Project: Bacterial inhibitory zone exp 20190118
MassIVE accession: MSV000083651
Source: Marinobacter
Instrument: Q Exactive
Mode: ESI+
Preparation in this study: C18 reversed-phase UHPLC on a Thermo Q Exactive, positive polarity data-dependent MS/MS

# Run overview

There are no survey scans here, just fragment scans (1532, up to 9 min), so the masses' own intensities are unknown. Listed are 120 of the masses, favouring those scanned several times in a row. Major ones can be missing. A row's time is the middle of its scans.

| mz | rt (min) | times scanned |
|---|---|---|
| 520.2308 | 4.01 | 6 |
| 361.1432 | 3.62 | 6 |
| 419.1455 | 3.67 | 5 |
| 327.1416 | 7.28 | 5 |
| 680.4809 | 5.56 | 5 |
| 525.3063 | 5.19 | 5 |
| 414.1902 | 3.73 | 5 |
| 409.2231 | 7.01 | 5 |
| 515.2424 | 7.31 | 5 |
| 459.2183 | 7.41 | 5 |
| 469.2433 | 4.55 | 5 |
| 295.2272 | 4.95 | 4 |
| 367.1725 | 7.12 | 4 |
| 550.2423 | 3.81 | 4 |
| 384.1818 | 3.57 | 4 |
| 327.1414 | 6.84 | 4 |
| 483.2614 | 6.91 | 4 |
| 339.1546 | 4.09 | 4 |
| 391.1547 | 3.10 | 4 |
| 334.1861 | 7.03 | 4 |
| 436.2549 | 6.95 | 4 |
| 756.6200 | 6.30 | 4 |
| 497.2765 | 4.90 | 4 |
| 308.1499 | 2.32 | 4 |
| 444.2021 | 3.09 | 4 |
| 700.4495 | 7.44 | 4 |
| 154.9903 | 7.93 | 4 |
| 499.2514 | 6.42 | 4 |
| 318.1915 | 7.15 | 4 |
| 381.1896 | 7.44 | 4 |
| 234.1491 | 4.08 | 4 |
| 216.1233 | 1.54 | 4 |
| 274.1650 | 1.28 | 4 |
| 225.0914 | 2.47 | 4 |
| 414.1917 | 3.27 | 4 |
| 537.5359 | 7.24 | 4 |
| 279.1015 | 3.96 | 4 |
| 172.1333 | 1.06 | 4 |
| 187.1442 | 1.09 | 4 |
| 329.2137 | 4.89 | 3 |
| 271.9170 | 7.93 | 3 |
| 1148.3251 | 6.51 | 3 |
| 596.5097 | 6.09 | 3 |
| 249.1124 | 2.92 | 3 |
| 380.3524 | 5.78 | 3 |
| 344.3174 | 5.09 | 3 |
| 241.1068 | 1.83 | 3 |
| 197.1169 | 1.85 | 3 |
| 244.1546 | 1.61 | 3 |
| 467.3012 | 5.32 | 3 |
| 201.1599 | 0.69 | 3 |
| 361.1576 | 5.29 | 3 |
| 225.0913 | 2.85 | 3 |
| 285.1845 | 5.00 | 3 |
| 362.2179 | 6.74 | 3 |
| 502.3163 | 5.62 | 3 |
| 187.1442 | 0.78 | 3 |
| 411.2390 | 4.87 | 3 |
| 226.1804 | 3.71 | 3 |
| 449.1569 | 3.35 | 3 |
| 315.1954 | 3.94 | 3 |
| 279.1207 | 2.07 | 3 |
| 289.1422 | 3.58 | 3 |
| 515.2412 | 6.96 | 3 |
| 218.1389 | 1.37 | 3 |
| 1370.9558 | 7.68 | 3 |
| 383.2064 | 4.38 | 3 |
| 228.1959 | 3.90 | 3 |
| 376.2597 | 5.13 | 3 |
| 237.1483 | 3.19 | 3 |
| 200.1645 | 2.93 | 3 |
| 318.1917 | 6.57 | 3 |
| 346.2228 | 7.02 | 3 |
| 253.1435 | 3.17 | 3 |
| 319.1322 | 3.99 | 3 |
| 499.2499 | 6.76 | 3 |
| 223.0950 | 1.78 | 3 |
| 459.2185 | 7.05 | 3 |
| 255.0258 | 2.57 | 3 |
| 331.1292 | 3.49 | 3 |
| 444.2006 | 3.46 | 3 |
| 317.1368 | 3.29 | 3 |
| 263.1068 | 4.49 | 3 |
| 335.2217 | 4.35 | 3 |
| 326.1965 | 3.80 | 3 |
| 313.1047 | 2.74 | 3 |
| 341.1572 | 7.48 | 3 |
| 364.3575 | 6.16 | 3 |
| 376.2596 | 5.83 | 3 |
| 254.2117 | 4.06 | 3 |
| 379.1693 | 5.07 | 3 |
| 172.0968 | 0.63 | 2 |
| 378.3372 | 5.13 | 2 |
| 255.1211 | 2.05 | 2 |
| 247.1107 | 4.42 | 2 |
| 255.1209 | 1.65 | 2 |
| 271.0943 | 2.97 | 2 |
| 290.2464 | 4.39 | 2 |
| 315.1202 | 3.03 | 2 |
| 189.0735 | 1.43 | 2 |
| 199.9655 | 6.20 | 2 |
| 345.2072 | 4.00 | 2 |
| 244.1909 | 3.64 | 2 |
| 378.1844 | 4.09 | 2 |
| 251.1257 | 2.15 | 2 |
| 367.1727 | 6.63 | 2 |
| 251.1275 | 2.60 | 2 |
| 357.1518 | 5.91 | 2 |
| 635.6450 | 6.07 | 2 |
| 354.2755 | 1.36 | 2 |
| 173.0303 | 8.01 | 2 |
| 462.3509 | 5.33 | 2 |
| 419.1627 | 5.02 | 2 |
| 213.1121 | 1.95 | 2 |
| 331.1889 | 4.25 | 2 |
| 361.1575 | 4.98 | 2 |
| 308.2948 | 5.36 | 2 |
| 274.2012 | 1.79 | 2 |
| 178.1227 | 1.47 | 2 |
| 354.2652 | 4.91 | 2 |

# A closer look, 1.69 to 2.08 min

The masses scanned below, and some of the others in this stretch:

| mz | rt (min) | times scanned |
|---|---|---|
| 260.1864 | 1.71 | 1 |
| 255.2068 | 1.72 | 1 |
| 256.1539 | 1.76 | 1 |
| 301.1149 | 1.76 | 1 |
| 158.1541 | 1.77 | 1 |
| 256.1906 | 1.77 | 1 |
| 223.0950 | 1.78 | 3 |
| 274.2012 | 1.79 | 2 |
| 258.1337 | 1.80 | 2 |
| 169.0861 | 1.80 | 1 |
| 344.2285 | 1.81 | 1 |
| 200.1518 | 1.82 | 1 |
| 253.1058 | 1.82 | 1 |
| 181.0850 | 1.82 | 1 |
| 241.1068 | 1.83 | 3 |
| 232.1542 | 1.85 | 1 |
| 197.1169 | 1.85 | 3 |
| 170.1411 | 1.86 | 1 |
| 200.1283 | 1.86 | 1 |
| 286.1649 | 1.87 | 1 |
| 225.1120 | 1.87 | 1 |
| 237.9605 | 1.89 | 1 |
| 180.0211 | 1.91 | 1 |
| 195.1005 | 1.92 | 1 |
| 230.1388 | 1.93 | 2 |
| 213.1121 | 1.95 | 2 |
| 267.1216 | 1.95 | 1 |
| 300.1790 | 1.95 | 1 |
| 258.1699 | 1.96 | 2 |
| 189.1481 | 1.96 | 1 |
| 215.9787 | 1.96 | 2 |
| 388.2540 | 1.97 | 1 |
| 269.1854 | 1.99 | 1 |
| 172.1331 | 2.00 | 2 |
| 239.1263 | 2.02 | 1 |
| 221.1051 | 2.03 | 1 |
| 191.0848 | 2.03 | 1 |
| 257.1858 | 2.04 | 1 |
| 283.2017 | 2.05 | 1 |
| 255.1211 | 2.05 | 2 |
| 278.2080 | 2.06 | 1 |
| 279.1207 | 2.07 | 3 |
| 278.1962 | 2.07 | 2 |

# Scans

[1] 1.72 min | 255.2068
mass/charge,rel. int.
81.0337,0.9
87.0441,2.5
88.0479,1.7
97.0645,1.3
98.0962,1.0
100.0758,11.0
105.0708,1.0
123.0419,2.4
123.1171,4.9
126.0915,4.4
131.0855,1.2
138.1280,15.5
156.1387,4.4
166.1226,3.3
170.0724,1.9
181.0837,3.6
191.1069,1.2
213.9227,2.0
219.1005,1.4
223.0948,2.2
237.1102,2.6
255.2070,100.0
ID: Ion formula C14H27N2O2+; adduct and structure open. Estimated probability 0.98.
Assigned peaks: 255.2070: C14H27N2O2+ (precursor); 166.1226: C10H16NO+ (loss of C4H11NO); 156.1387: C9H18NO+ (loss of C5H9NO); 138.1280: C9H16N+; 131.0855: C10H11+; 126.0915: C7H12NO+; 123.1171: C9H15+; 105.0708: C8H9+; 100.0758: C5H10NO+; 98.0962: C6H12N+; 97.0645: C6H9O+; 87.0441: C4H7O2+; 81.0337: C5H5O+

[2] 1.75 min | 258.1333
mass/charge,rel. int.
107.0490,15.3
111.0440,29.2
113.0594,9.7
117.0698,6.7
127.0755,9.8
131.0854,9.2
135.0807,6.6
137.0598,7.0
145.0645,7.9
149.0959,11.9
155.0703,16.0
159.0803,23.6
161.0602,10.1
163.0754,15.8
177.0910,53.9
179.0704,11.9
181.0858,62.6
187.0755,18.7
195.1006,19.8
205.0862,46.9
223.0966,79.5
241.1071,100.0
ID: Ion C12H20NO5+, likely [M+NH4]+ of C12H16O5; structure open. Estimated probability 0.97.
Assigned peaks: 241.1071: C12H17O5+ (loss of NH3); 223.0966: C12H15O4+ (loss of H2O + NH3); 205.0862: C12H13O3+ (loss of 2 H2O + NH3); 195.1006: C11H15O3+ (loss of CH5NO2); 187.0755: C12H11O2+; 181.0858: C10H13O3+ (loss of C2H7NO2); 179.0704: C10H11O3+; 177.0910: C11H13O2+; 163.0754: C10H11O2+; 161.0602: C10H9O2+; 159.0803: C11H11O+; 155.0703: C8H11O3+; 149.0959: C10H13O+; 145.0645: C10H9O+; 137.0598: C8H9O2+; 135.0807: C9H11O+; 131.0854: C10H11+; 127.0755: C7H11O2+; 117.0698: C9H9+; 113.0594: C6H9O2+; 111.0440: C6H7O2+; 107.0490: C7H7O+

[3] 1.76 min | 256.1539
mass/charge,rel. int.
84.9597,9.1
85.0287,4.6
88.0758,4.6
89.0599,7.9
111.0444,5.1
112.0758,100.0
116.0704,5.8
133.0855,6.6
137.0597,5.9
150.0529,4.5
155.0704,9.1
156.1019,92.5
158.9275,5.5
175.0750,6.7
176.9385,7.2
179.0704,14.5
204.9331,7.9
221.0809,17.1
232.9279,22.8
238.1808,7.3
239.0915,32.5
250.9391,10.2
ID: Best ion formula, uncertain: C13H22NO4+. Estimated probability 0.54.
Assigned peaks: 179.0704: C10H11O3+; 175.0750: C11H11O2+; 156.1019: C8H14NO2+; 155.0704: C8H11O3+; 137.0597: C8H9O2+; 133.0855: C6H13O3+; 116.0704: C5H10NO2+; 112.0758: C6H10NO+; 111.0444: C6H7O2+; 89.0599: C4H9O2+; 88.0758: C4H10NO+; 85.0287: C4H5O2+

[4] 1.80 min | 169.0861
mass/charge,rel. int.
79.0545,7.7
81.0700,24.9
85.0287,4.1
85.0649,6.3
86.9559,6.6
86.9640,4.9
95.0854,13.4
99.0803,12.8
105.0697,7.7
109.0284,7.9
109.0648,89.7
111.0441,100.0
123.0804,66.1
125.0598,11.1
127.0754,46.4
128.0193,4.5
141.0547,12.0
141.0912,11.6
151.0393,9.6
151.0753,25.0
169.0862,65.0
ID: Ion C9H13O3+, likely [M+H]+ of C9H12O3; structure open. Estimated probability 0.82.
Structure candidates for C9H12O3 [M+H]+, most likely first: 0.22 3-methyl-2-(3-oxobutyl)-2H-furan-5-one, CC(=O)CCC1OC(=O)C=C1C; 0.04 3,5-dimethyl-5-(2-oxopropyl)furan-2-one, CC(=O)CC1(C)C=C(C)C(=O)O1; 0.03 8-oxaspiro[4.5]decane-7,9-dione, O=C1CC2(CCCC2)CC(=O)O1; 0.71 not listed
Assigned peaks: 169.0862: C9H13O3+ (precursor); 151.0753: C9H11O2+ (loss of H2O); 141.0912: C8H13O2+ (loss of CO); 141.0547: C7H9O3+ (loss of C2H4); 127.0754: C7H11O2+ (loss of C2H2O); 125.0598: C7H9O2+ (loss of C2H4O); 123.0804: C8H11O+ (loss of CH2O2); 111.0441: C6H7O2+ (loss of C3H6O); 109.0648: C7H9O+ (loss of C2H4O2); 109.0284: C6H5O2+ (loss of C3H8O); 105.0697: C8H9+ (loss of CH2O2 + H2O); 99.0803: C6H11O+ (loss of C3H2O2); 95.0854: C7H11+ (loss of C2H2O3); 85.0649: C5H9O+ (loss of C4H4O2); 85.0287: C4H5O2+ (loss of C5H8O); 81.0700: C6H9+ (loss of C3H4O3); 79.0545: C6H7+ (loss of C3H6O3)

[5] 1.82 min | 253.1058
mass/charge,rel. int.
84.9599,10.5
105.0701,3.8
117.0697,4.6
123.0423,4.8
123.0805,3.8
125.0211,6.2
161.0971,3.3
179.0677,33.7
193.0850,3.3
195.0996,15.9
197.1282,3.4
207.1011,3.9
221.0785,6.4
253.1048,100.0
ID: Precursor loses CH4O to 221.0785, CH2O2 to 207.1011. Fragments with one fitting formula: 105.0701 C8H9+.

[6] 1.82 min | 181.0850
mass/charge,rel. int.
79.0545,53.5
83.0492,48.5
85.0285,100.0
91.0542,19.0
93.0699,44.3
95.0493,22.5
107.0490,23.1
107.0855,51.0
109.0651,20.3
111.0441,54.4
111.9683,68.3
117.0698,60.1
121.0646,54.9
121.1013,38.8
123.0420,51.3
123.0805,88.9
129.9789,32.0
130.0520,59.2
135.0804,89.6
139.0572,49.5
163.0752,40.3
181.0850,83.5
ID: Ion formula C10H13O3+; adduct and structure open. Estimated probability 1.00.
Assigned peaks: 181.0850: C10H13O3+ (precursor); 163.0752: C10H11O2+ (loss of H2O); 135.0804: C9H11O+ (loss of CH2O2); 123.0805: C8H11O+ (loss of C2H2O2); 121.0646: C8H9O+ (loss of C2H4O2); 117.0698: C9H9+ (loss of CH2O2 + H2O); 111.0441: C6H7O2+ (loss of C4H6O); 109.0651: C7H9O+ (loss of C3H4O2); 107.0855: C8H11+ (loss of C2H2O3); 107.0490: C7H7O+ (loss of C3H6O2); 95.0493: C6H7O+ (loss of C4H6O2); 93.0699: C7H9+ (loss of C3H4O3); 91.0542: C7H7+ (loss of C3H6O3); 85.0285: C4H5O2+ (loss of C6H8O); 83.0492: C5H7O+ (loss of C5H6O2); 79.0545: C6H7+

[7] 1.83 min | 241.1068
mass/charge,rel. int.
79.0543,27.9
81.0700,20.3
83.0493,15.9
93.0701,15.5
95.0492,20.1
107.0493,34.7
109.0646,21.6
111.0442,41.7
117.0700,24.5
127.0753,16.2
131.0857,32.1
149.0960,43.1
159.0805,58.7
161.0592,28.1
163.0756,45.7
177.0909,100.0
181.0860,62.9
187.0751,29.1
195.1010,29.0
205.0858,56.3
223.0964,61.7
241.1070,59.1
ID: Elutes with scan 2, and together they fit one molecule, C12H16O5, as [M+NH4]+ there and [M+H]+ here. That would make the ion C12H17O5+.
Assigned peaks: 241.1070: C12H17O5+ (precursor); 223.0964: C12H15O4+ (loss of H2O); 205.0858: C12H13O3+ (loss of 2 H2O); 195.1010: C11H15O3+ (loss of CH2O2); 187.0751: C12H11O2+ (loss of 3 H2O); 181.0860: C10H13O3+ (loss of C2H4O2); 177.0909: C11H13O2+ (loss of CH2O2 + H2O); 163.0756: C10H11O2+ (loss of C2H6O3); 161.0592: C10H9O2+; 159.0805: C11H11O+; 149.0960: C10H13O+ (loss of C2H4O4); 131.0857: C10H11+; 127.0753: C7H11O2+; 117.0700: C9H9+; 111.0442: C6H7O2+; 109.0646: C7H9O+; 107.0493: C7H7O+; 95.0492: C6H7O+; 93.0701: C7H9+; 83.0493: C5H7O+; 81.0700: C6H9+; 79.0543: C6H7+

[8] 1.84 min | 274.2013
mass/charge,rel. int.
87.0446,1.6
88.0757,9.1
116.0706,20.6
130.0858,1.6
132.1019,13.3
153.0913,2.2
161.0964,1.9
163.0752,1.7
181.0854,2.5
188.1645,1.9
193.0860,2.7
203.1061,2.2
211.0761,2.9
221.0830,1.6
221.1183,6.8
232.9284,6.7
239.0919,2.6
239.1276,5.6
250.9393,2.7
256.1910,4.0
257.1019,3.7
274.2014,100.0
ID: Ion formula C14H28NO4+; adduct and structure open. Estimated probability 0.98.
Assigned peaks: 274.2014: C14H28NO4+ (precursor); 256.1910: C14H26NO3+ (loss of H2O); 188.1645: C10H22NO2+ (loss of C4H6O2); 161.0964: C11H13O+; 132.1019: C6H14NO2+; 130.0858: C6H12NO2+; 116.0706: C5H10NO2+; 88.0757: C4H10NO+; 87.0446: C4H7O2+

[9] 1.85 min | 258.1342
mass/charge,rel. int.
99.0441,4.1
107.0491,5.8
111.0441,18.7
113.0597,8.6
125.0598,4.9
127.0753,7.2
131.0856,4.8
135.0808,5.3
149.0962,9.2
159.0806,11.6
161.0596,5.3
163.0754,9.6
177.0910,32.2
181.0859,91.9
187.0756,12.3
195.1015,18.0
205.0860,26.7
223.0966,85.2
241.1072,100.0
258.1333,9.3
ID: Ion C12H20NO5+, likely [M+NH4]+ of C12H16O5; structure open. Estimated probability 0.99.
Assigned peaks: 258.1333: C12H20NO5+ (precursor); 241.1072: C12H17O5+ (loss of NH3); 223.0966: C12H15O4+ (loss of H2O + NH3); 205.0860: C12H13O3+ (loss of 2 H2O + NH3); 195.1015: C11H15O3+ (loss of CH5NO2); 187.0756: C12H11O2+; 181.0859: C10H13O3+ (loss of C2H7NO2); 177.0910: C11H13O2+; 163.0754: C10H11O2+; 161.0596: C10H9O2+; 159.0806: C11H11O+; 149.0962: C10H13O+; 135.0808: C9H11O+; 131.0856: C10H11+; 127.0753: C7H11O2+; 125.0598: C7H9O2+; 113.0597: C6H9O2+; 111.0441: C6H7O2+; 107.0491: C7H7O+; 99.0441: C5H7O2+

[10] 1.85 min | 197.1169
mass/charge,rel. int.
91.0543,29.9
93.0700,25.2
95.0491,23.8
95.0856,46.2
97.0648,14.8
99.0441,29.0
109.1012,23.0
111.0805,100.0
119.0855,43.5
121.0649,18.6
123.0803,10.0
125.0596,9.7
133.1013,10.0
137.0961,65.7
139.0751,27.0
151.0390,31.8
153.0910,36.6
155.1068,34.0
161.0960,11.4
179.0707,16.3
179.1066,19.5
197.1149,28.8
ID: Ion formula C11H17O3+; adduct and structure open. Estimated probability 0.99.
Assigned peaks: 179.1066: C11H15O2+ (loss of H2O); 161.0960: C11H13O+ (loss of 2 H2O); 155.1068: C9H15O2+ (loss of C2H2O); 153.0910: C9H13O2+ (loss of C2H4O); 139.0751: C8H11O2+ (loss of C3H6O); 137.0961: C9H13O+ (loss of C2H4O2); 133.1013: C10H13+ (loss of CH2O2 + H2O); 125.0596: C7H9O2+ (loss of C4H8O); 123.0803: C8H11O+ (loss of C3H6O2); 121.0649: C8H9O+ (loss of C3H8O2); 119.0855: C9H11+ (loss of C2H6O3); 111.0805: C7H11O+ (loss of C4H6O2); 109.1012: C8H13+ (loss of C3H4O3); 99.0441: C5H7O2+ (loss of C6H10O); 97.0648: C6H9O+; 95.0856: C7H11+; 95.0491: C6H7O+; 93.0700: C7H9+; 91.0543: C7H7+

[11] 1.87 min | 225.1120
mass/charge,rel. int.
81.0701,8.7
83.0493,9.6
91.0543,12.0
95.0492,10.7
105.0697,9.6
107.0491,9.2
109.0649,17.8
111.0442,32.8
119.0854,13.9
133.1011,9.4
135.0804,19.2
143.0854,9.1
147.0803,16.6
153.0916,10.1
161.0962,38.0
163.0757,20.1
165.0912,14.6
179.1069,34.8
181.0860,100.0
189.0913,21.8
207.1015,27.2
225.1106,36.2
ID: Ion C12H17O4+, likely [M+H]+ of C12H16O4; structure open. Estimated probability 0.87.
Assigned peaks: 225.1106: C12H17O4+ (precursor); 207.1015: C12H15O3+ (loss of H2O); 189.0913: C12H13O2+ (loss of 2 H2O); 181.0860: C10H13O3+ (loss of C2H4O); 179.1069: C11H15O2+ (loss of CH2O2); 165.0912: C10H13O2+ (loss of C2H4O2); 163.0757: C10H11O2+ (loss of C2H6O2); 161.0962: C11H13O+ (loss of CH2O2 + H2O); 153.0916: C9H13O2+ (loss of C3H4O2); 147.0803: C10H11O+ (loss of C2H6O3); 143.0854: C11H11+; 135.0804: C9H11O+ (loss of C3H6O3); 133.1011: C10H13+ (loss of C2H4O4); 119.0854: C9H11+; 111.0442: C6H7O2+; 109.0649: C7H9O+; 107.0491: C7H7O+; 105.0697: C8H9+; 95.0492: C6H7O+; 91.0543: C7H7+; 83.0493: C5H7O+; 81.0701: C6H9+

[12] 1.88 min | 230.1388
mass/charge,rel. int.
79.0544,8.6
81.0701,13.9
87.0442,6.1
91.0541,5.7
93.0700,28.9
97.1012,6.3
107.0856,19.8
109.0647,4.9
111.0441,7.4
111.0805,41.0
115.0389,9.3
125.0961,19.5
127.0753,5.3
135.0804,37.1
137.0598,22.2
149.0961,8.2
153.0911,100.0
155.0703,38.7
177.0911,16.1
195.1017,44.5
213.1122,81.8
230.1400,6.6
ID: Ion C11H20NO4+, likely [M+NH4]+ of C11H16O4; structure open. Estimated probability 0.99.
Assigned peaks: 230.1400: C11H20NO4+ (precursor); 213.1122: C11H17O4+ (loss of NH3); 195.1017: C11H15O3+ (loss of H2O + NH3); 177.0911: C11H13O2+ (loss of 2 H2O + NH3); 155.0703: C8H11O3+ (loss of C3H9NO); 153.0911: C9H13O2+ (loss of C2H7NO2); 149.0961: C10H13O+; 137.0598: C8H9O2+; 135.0804: C9H11O+; 127.0753: C7H11O2+; 125.0961: C8H13O+; 115.0389: C5H7O3+; 111.0805: C7H11O+; 111.0441: C6H7O2+; 109.0647: C7H9O+; 107.0856: C8H11+; 97.1012: C7H13+; 93.0700: C7H9+; 91.0541: C7H7+; 87.0442: C4H7O2+; 81.0701: C6H9+; 79.0544: C6H7+

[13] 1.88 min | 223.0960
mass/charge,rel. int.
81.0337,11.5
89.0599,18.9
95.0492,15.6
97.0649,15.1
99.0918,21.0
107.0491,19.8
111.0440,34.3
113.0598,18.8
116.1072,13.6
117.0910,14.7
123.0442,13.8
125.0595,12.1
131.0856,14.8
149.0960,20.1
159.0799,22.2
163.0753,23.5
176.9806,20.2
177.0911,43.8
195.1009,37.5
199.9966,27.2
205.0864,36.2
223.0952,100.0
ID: Comes out with scan 2, and together they fit one molecule, C12H16O5, as [M+NH4]+ there and [M+H-H2O]+ here. So this ion is probably C12H15O4+.
Assigned peaks: 223.0952: C12H15O4+ (precursor); 205.0864: C12H13O3+ (loss of H2O); 195.1009: C11H15O3+ (loss of CO); 177.0911: C11H13O2+ (loss of CH2O2); 163.0753: C10H11O2+ (loss of C2H4O2); 159.0799: C11H11O+ (loss of CH2O2 + H2O); 149.0960: C10H13O+ (loss of C2H2O3); 131.0856: C10H11+ (loss of C2H4O4); 125.0595: C7H9O2+ (loss of C5H6O2); 123.0442: C7H7O2+; 113.0598: C6H9O2+; 111.0440: C6H7O2+; 107.0491: C7H7O+; 97.0649: C6H9O+; 95.0492: C6H7O+; 89.0599: C4H9O2+; 81.0337: C5H5O+

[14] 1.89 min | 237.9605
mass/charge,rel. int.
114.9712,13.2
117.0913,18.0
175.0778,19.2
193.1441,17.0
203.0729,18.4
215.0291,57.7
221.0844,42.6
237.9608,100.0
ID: Ion formula C7H5NNaO3S2+; adduct and structure open. Another ion of the same compound would help confirm this.

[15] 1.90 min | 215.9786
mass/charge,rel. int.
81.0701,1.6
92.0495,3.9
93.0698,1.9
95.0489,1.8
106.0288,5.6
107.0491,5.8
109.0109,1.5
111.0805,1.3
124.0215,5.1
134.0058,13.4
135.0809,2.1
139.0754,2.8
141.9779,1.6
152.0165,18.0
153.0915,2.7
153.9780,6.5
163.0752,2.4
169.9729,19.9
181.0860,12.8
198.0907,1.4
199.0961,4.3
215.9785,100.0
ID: C7H5NO3S2, [M+H]+: 2-Benzothiazolesulfonic acid or an isomer (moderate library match). O=S(=O)(O)c1nc2ccccc2s1.
Assigned peaks: 215.9785: C7H6NO3S2+ (precursor); 169.9729: C6H4NOS2+ (loss of CH2O2); 153.9780: C6H4NS2+ (loss of CH2O3); 152.0165: C7H6NOS+ (loss of O2S); 141.9779: C5H4NS2+ (loss of C2H2O3); 134.0058: C7H4NS+ (loss of H2O3S); 124.0215: C6H6NS+ (loss of CO3S); 109.0109: C6H5S+; 106.0288: C6H4NO+; 92.0495: C6H6N+

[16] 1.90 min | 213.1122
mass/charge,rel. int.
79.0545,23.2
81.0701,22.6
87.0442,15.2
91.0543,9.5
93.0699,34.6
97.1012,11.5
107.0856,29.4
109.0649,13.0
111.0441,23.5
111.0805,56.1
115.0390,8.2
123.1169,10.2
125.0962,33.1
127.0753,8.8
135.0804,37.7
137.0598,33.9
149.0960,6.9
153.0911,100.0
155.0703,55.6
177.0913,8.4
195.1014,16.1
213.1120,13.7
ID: Comes out with scan 12, and together they fit one molecule, C11H16O4, as [M+NH4]+ there and [M+H]+ here. The ion is then C11H17O4+.
Assigned peaks: 213.1120: C11H17O4+ (precursor); 195.1014: C11H15O3+ (loss of H2O); 177.0913: C11H13O2+ (loss of 2 H2O); 155.0703: C8H11O3+ (loss of C3H6O); 153.0911: C9H13O2+ (loss of C2H4O2); 149.0960: C10H13O+ (loss of CH2O2 + H2O); 137.0598: C8H9O2+ (loss of C3H8O2); 135.0804: C9H11O+ (loss of C2H6O3); 127.0753: C7H11O2+ (loss of C4H6O2); 125.0962: C8H13O+ (loss of C3H4O3); 123.1169: C9H15+ (loss of C2H2O4); 115.0390: C5H7O3+ (loss of C6H10O); 111.0805: C7H11O+; 111.0441: C6H7O2+; 109.0649: C7H9O+; 107.0856: C8H11+; 97.1012: C7H13+; 93.0699: C7H9+; 91.0543: C7H7+; 87.0442: C4H7O2+; 81.0701: C6H9+; 79.0545: C6H7+

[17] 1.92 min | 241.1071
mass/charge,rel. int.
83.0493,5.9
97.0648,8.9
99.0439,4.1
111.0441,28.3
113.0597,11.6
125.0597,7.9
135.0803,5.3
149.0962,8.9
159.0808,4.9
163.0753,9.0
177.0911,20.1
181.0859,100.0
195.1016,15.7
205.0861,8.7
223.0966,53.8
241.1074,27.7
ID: Appears at about the same time as scan 2, and together they fit one molecule, C12H16O5, as [M+NH4]+ there and [M+H]+ here. So this ion is probably C12H17O5+.
Assigned peaks: 241.1074: C12H17O5+ (precursor); 223.0966: C12H15O4+ (loss of H2O); 205.0861: C12H13O3+ (loss of 2 H2O); 195.1016: C11H15O3+ (loss of CH2O2); 181.0859: C10H13O3+ (loss of C2H4O2); 177.0911: C11H13O2+ (loss of CH2O2 + H2O); 163.0753: C10H11O2+ (loss of C2H6O3); 159.0808: C11H11O+; 149.0962: C10H13O+ (loss of C2H4O4); 135.0803: C9H11O+; 125.0597: C7H9O2+; 113.0597: C6H9O2+; 111.0441: C6H7O2+; 99.0439: C5H7O2+; 97.0648: C6H9O+; 83.0493: C5H7O+

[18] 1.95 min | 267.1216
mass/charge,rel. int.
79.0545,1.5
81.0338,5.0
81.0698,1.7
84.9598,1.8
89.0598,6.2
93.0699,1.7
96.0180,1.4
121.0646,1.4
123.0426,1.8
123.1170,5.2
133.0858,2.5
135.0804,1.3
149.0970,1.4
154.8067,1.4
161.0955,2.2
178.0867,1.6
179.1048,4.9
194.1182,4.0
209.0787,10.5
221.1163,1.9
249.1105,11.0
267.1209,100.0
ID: Best ion formula, uncertain: C14H19O5+. This scan alone may not settle the call. Estimated probability 0.76.
Assigned peaks: 267.1209: C14H19O5+ (precursor); 249.1105: C14H17O4+ (loss of H2O); 221.1163: C13H17O3+ (loss of CH2O2); 161.0955: C11H13O+; 149.0970: C10H13O+; 135.0804: C9H11O+; 133.0858: C6H13O3+; 123.1170: C9H15+; 121.0646: C8H9O+; 93.0699: C7H9+; 89.0598: C4H9O2+; 81.0698: C6H9+; 81.0338: C5H5O+; 79.0545: C6H7+

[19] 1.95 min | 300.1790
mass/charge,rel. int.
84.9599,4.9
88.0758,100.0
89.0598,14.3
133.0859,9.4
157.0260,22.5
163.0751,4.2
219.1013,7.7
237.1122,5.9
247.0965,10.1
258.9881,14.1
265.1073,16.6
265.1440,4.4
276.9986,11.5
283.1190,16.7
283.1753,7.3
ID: Fragments with one fitting formula: 89.0598 C4H9O2+, 88.0758 C4H10NO+.

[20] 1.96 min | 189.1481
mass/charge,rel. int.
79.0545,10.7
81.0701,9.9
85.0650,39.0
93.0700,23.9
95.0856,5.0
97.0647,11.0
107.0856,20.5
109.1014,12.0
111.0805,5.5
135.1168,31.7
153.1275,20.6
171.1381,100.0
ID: Level 3: related to the [M+H]+ ion of gamma-Decalactone, CCCCCCC1CCC(=O)O1, with +H2O (+18.0106 Da). Ion formula C10H21O3+. Treat the relationship as a lead only.
Assigned peaks: 171.1381: C10H19O2+ (loss of H2O); 153.1275: C10H17O+ (loss of 2 H2O); 135.1168: C10H15+ (loss of 3 H2O); 111.0805: C7H11O+; 109.1014: C8H13+; 107.0856: C8H11+; 97.0647: C6H9O+; 95.0856: C7H11+; 93.0700: C7H9+; 85.0650: C5H9O+; 81.0701: C6H9+; 79.0545: C6H7+

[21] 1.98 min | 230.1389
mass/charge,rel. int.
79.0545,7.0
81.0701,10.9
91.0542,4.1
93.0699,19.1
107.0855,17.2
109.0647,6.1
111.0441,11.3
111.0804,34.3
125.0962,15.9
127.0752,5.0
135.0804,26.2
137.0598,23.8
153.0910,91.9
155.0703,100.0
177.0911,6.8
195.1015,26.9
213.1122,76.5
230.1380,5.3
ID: Ion C11H20NO4+, likely [M+NH4]+ of C11H16O4; structure open. Estimated probability 0.99.
Assigned peaks: 230.1380: C11H20NO4+ (precursor); 213.1122: C11H17O4+ (loss of NH3); 195.1015: C11H15O3+ (loss of H2O + NH3); 177.0911: C11H13O2+ (loss of 2 H2O + NH3); 155.0703: C8H11O3+ (loss of C3H9NO); 153.0910: C9H13O2+ (loss of C2H7NO2); 137.0598: C8H9O2+; 135.0804: C9H11O+; 127.0752: C7H11O2+; 125.0962: C8H13O+; 111.0804: C7H11O+; 111.0441: C6H7O2+; 109.0647: C7H9O+; 107.0855: C8H11+; 93.0699: C7H9+; 91.0542: C7H7+; 81.0701: C6H9+; 79.0545: C6H7+

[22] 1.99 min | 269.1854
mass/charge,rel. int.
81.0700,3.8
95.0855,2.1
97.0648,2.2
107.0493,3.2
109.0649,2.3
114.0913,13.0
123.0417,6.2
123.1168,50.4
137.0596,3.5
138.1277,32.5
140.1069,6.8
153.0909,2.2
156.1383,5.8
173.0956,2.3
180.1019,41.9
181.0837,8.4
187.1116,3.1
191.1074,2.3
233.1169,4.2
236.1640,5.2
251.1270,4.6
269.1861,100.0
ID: Ion formula C14H25N2O3+; adduct and structure open. Estimated probability 0.98.
Structure candidates for C14H24N2O3 [M+H]+, most likely first: 0.10 CC1CC(=O)N(C2CC(C)(C)N(O)C(C)(C)C2)C1=O; 0.90 not listed
Assigned peaks: 269.1861: C14H25N2O3+ (precursor); 191.1074: C12H15O2+; 187.1116: C13H15O+; 180.1019: C10H14NO2+ (loss of C4H11NO); 173.0956: C12H13O+; 156.1383: C9H18NO+; 153.0909: C9H13O2+; 140.1069: C8H14NO+; 138.1277: C9H16N+; 137.0596: C8H9O2+; 123.1168: C9H15+; 114.0913: C6H12NO+; 109.0649: C7H9O+; 107.0493: C7H7O+; 97.0648: C6H9O+; 95.0855: C7H11+; 81.0700: C6H9+

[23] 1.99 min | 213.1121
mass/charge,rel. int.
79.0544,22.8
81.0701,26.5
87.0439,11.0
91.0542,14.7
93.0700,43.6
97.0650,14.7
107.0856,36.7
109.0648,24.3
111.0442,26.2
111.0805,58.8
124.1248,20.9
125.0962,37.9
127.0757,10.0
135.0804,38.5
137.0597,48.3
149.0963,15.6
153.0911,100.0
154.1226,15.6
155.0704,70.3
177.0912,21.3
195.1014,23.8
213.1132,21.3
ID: Appears at about the same time as scan 12, and the two masses fit one molecule, C11H16O4, as [M+NH4]+ there and [M+H]+ here. The ion is then C11H17O4+.
Assigned peaks: 213.1132: C11H17O4+ (precursor); 195.1014: C11H15O3+ (loss of H2O); 177.0912: C11H13O2+ (loss of 2 H2O); 155.0704: C8H11O3+ (loss of C3H6O); 153.0911: C9H13O2+ (loss of C2H4O2); 149.0963: C10H13O+ (loss of CH2O2 + H2O); 137.0597: C8H9O2+ (loss of C3H8O2); 135.0804: C9H11O+ (loss of C2H6O3); 127.0757: C7H11O2+ (loss of C4H6O2); 125.0962: C8H13O+ (loss of C3H4O3); 111.0805: C7H11O+; 111.0442: C6H7O2+; 109.0648: C7H9O+; 107.0856: C8H11+; 97.0650: C6H9O+; 93.0700: C7H9+; 91.0542: C7H7+; 87.0439: C4H7O2+; 81.0701: C6H9+; 79.0544: C6H7+

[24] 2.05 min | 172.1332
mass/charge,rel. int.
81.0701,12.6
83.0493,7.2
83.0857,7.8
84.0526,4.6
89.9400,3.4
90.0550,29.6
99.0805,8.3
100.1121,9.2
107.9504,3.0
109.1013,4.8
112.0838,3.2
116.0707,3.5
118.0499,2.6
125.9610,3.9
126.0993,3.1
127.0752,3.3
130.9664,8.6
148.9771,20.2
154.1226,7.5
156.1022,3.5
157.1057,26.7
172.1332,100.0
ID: Ion formula C9H18NO2+; adduct and structure open. Estimated probability 0.97.
Assigned peaks: 172.1332: C9H18NO2+ (precursor); 156.1022: C8H14NO2+ (loss of CH4); 154.1226: C9H16NO+ (loss of H2O); 127.0752: C7H11O2+ (loss of C2H7N); 116.0707: C5H10NO2+ (loss of C4H8); 109.1013: C8H13+ (loss of CH5NO2); 100.1121: C6H14N+ (loss of C3H4O2); 99.0805: C6H11O+ (loss of C3H7NO); 90.0550: C3H8NO2+ (loss of C6H10); 83.0857: C6H11+ (loss of C3H7NO2); 83.0493: C5H7O+ (loss of C4H11NO); 81.0701: C6H9+ (loss of C3H9NO2)

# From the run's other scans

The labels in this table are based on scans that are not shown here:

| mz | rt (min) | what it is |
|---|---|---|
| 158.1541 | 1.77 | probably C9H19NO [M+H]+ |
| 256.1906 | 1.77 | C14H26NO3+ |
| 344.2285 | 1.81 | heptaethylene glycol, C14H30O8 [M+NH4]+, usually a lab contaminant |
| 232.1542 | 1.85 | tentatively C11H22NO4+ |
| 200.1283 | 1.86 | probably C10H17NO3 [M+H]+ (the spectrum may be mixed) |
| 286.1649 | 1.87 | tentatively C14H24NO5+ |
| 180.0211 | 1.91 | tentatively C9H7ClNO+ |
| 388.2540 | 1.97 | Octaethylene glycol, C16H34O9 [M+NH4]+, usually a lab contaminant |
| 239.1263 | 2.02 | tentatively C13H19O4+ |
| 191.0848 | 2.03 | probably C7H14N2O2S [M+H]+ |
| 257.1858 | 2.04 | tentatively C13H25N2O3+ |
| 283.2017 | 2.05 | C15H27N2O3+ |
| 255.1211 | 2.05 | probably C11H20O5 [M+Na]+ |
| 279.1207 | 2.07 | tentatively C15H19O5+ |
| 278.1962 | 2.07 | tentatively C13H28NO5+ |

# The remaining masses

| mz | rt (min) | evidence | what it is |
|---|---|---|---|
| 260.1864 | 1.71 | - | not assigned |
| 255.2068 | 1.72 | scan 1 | C14H27N2O2+ |
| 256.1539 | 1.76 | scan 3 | tentatively C13H22NO4+ |
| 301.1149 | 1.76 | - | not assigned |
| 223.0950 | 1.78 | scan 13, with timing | probably [M+H-H2O]+ of the molecule that gives 258.1337 (C12H16O5) |
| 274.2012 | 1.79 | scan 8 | C14H28NO4+ |
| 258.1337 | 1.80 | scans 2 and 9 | probably C12H16O5 [M+NH4]+ |
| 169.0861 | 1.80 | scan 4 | probably C9H12O3 [M+H]+ |
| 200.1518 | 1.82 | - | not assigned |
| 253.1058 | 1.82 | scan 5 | not assigned |
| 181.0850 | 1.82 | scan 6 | C10H13O3+ |
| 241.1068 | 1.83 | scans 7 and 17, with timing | probably [M+H]+ of the molecule that gives 258.1337 (C12H16O5) |
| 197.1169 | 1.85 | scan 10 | C11H17O3+ |
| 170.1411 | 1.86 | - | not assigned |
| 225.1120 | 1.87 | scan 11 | probably C12H16O4 [M+H]+ |
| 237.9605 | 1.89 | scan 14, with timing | probably [M+Na]+ of the molecule that gives 215.9787 (tentatively 2-Benzothiazolesulfonic acid or an isomer), usually a lab contaminant |
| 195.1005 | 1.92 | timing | probably [M+H-H2O]+ of the molecule that gives 230.1388 (C11H16O4) |
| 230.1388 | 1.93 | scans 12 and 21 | probably C11H16O4 [M+NH4]+ |
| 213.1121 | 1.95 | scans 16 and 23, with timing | probably [M+H]+ of the molecule that gives 230.1388 (C11H16O4) |
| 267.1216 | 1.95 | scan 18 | tentatively C14H19O5+ |
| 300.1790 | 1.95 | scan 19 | not assigned |
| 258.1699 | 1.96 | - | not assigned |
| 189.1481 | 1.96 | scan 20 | C10H21O3+ |
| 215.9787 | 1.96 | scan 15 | tentatively 2-Benzothiazolesulfonic acid or an isomer, C7H5NO3S2 [M+H]+, usually a lab contaminant |
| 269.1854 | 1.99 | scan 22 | C14H25N2O3+ |
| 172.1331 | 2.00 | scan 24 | C9H18NO2+ |
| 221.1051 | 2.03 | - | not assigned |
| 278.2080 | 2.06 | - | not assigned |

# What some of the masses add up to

- At 1.80 min, 3 masses probably come from one molecule, C12H16O5: 258.1337 [M+NH4]+, 241.1068 [M+H]+ and 223.0950 [M+H-H2O]+.
- At 1.93 min, 3 masses probably come from one molecule, C11H16O4: 230.1388 [M+NH4]+, 213.1121 [M+H]+ and 195.1005 [M+H-H2O]+.
- At 1.96 min, 2 masses probably come from one molecule, tentatively 2-Benzothiazolesulfonic acid or an isomer (C7H5NO3S2), usually a lab contaminant: 215.9787 [M+H]+ and 237.9605 [M+Na]+.